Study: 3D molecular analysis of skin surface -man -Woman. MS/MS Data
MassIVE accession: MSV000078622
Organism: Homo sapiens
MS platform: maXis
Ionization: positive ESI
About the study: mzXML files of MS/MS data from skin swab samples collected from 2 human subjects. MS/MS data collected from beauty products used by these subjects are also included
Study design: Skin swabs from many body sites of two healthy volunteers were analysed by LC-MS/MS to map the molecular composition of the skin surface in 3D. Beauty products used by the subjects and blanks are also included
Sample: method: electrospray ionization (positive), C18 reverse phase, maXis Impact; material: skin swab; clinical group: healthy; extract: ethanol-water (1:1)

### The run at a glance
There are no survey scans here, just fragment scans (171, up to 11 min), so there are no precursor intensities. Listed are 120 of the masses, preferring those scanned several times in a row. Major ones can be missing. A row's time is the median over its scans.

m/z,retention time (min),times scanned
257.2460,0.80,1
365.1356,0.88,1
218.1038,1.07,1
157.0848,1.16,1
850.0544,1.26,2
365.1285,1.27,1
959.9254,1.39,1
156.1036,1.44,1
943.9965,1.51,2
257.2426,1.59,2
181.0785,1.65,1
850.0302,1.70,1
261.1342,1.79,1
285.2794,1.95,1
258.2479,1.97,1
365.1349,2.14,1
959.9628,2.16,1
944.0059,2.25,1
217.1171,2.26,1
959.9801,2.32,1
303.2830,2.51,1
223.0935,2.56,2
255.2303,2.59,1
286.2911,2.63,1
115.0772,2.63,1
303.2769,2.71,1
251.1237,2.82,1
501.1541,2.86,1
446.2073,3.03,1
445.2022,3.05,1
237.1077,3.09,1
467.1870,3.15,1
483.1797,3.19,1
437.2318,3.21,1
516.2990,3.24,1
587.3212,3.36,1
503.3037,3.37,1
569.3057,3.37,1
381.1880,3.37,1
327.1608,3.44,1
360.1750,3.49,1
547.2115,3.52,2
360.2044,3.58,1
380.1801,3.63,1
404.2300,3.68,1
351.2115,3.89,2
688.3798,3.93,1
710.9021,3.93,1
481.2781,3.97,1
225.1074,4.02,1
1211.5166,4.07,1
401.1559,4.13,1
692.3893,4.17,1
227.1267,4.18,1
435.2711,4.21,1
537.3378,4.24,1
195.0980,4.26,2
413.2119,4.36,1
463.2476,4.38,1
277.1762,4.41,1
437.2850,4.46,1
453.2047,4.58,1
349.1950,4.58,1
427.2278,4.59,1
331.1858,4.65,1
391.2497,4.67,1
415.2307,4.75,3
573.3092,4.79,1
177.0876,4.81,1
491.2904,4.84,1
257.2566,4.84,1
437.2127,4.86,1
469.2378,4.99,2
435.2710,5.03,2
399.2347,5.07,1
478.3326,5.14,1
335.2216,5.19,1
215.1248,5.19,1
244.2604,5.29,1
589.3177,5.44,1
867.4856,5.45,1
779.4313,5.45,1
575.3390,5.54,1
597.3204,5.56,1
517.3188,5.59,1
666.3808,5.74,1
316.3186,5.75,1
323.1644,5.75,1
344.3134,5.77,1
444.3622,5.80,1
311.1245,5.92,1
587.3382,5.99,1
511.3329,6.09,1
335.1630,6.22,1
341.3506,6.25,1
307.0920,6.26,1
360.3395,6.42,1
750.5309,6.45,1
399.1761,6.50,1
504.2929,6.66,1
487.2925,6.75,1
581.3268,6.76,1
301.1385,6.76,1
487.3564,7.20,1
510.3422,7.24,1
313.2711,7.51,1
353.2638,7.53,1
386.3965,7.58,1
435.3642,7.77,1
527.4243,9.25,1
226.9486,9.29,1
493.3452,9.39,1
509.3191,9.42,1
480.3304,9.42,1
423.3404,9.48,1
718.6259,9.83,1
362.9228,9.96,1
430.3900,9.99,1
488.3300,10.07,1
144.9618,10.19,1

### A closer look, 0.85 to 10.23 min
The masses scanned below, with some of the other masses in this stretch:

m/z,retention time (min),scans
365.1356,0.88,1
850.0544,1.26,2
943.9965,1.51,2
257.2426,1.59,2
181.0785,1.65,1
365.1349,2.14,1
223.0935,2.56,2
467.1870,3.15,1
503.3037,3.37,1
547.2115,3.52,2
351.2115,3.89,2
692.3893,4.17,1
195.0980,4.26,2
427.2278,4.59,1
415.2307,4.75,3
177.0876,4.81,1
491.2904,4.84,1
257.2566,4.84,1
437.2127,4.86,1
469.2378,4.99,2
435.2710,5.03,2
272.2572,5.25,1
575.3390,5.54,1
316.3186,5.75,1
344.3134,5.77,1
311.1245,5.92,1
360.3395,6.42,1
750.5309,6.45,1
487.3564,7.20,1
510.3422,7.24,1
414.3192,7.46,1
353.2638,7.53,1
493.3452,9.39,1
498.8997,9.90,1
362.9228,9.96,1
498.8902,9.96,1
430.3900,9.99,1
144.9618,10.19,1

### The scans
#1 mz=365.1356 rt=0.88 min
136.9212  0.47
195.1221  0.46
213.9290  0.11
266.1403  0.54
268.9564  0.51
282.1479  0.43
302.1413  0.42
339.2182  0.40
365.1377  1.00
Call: Ion formula C20H22NaO5+; adduct and structure open. This ion alone may not settle the call. Much of the strong signal is not assigned to this ion.

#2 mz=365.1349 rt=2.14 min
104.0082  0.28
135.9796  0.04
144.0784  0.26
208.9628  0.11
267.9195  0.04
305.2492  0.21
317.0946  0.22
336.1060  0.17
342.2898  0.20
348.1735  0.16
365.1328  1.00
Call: Tentative composition C20H22NaO5+. This ion alone may not settle the call.

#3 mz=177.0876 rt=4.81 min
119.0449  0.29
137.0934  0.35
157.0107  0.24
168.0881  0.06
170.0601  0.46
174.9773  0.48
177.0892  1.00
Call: Ion formula C9H14NaO2+; adduct and structure open. This ion alone may not settle the call.

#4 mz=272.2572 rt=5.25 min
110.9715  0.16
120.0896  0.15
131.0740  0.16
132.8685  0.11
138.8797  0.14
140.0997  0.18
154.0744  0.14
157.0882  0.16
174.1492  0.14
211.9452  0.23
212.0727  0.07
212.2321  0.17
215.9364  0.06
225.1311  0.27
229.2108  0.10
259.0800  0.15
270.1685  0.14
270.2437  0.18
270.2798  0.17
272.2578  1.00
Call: Tentative composition C16H34NO2+. A better scan would help confirm this. Much of the strong signal is not assigned to this ion.

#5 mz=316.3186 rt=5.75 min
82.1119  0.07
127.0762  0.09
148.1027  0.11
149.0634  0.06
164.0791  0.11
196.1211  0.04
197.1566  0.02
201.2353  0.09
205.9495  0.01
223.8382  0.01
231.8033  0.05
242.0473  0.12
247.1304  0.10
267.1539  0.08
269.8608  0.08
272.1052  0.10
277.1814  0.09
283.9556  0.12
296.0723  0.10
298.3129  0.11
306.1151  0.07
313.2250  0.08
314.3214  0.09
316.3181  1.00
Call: Tentative composition C19H42NO2+. A better scan would help confirm this.

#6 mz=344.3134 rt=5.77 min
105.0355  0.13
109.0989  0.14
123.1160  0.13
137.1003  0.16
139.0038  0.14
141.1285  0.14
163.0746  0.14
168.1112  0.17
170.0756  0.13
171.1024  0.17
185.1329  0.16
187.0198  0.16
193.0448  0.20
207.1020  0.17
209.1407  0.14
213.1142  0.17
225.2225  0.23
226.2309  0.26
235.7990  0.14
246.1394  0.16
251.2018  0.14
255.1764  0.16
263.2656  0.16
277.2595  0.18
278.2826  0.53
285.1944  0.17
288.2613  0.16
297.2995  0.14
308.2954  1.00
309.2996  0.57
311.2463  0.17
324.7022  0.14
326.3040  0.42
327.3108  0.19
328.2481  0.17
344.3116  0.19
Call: Tentative composition C20H42NO3+.

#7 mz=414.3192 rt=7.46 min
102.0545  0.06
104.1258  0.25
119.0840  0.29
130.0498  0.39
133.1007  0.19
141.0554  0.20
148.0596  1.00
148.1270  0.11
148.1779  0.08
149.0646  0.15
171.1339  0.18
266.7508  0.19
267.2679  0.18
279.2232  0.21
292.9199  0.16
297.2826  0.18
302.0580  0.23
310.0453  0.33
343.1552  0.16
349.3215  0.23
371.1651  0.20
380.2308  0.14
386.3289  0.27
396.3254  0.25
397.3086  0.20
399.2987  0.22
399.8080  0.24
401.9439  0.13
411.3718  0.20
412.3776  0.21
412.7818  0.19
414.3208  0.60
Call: [M+H]+ of C23H43NO5; a weak lead is Glu-C18:0, CCCCCCCCCCCCCCCCCC(=O)NC(CCC(=O)O)C(=O)O or something close to it.

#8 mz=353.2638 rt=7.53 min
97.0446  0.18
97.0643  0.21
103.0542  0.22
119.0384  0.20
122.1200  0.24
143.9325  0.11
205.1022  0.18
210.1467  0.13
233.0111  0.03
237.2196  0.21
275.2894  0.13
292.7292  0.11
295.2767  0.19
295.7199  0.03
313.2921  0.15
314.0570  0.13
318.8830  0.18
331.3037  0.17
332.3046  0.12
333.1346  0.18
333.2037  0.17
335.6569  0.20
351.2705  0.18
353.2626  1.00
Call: Tentative composition C19H38NaO4+. This ion alone may not settle the call. Much of the strong signal is not assigned to this ion.

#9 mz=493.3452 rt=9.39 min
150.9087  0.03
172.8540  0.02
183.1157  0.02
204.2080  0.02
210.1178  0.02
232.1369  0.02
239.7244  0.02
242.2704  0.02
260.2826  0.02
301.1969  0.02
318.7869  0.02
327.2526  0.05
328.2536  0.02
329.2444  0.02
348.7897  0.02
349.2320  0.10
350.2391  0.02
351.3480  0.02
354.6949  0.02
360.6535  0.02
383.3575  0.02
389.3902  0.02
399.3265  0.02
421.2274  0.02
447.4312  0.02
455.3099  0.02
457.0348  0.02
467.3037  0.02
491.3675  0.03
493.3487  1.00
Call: Tentative composition C27H50NaO6+. This ion alone may not settle the call.

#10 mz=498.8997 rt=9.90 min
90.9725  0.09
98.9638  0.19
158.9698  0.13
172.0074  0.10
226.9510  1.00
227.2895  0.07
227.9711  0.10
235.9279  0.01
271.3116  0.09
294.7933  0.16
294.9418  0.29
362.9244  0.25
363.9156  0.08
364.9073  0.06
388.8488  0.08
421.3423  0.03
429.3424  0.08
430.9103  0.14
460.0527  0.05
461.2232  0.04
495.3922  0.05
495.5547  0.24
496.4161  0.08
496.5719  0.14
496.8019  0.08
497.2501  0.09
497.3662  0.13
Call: Likely salt cluster ion.

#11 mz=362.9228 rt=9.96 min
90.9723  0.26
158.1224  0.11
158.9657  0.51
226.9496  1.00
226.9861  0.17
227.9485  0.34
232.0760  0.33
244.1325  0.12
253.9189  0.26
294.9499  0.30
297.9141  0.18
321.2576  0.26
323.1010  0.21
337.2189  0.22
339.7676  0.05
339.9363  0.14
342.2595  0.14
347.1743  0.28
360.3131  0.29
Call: Likely salt cluster ion. A better scan would help confirm this.

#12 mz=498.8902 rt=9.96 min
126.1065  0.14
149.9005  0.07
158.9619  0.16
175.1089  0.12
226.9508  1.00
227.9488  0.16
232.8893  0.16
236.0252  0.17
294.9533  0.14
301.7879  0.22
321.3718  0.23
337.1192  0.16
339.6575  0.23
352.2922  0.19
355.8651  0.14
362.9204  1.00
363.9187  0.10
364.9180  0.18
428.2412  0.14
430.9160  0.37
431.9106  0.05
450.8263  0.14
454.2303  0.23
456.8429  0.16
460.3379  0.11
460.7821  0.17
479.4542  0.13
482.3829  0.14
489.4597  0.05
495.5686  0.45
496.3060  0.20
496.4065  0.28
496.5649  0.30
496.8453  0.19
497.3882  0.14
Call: Likely inorganic or metal-containing ion.

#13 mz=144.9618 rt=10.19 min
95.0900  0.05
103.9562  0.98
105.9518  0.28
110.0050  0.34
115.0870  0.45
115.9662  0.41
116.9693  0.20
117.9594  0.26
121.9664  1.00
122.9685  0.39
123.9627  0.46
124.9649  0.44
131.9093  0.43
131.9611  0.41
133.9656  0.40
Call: Likely inorganic or metal-containing ion.

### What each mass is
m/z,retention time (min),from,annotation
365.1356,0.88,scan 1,probably C20H22NaO5+ (the spectrum may be mixed)
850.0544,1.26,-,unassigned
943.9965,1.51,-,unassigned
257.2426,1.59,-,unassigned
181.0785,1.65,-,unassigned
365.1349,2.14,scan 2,tentatively C20H22NaO5+
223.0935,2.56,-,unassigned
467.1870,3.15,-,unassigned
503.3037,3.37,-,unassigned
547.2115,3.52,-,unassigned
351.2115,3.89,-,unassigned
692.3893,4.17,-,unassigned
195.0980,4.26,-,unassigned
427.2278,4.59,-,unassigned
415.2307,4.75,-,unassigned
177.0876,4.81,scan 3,probably C9H14NaO2+
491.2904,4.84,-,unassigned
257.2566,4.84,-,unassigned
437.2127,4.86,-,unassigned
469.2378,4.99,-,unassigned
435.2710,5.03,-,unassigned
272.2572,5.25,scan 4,tentatively C16H34NO2+ (the spectrum may be mixed)
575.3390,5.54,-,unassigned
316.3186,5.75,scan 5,tentatively C19H42NO2+
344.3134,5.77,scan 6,tentatively C20H42NO3+
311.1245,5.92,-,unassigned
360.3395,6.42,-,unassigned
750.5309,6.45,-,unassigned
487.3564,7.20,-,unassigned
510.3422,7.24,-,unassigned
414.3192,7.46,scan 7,"tentatively Glu-C18:0 or an isomer, C23H43NO5 [M+H]+"
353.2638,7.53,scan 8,tentatively C19H38NaO4+ (the spectrum may be mixed)
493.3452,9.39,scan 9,tentatively C27H50NaO6+
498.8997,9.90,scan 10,probably a salt cluster ion
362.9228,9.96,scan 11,probably a salt cluster ion
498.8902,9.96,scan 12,probably an inorganic or metal-containing ion
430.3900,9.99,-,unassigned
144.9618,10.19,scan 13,probably an inorganic or metal-containing ion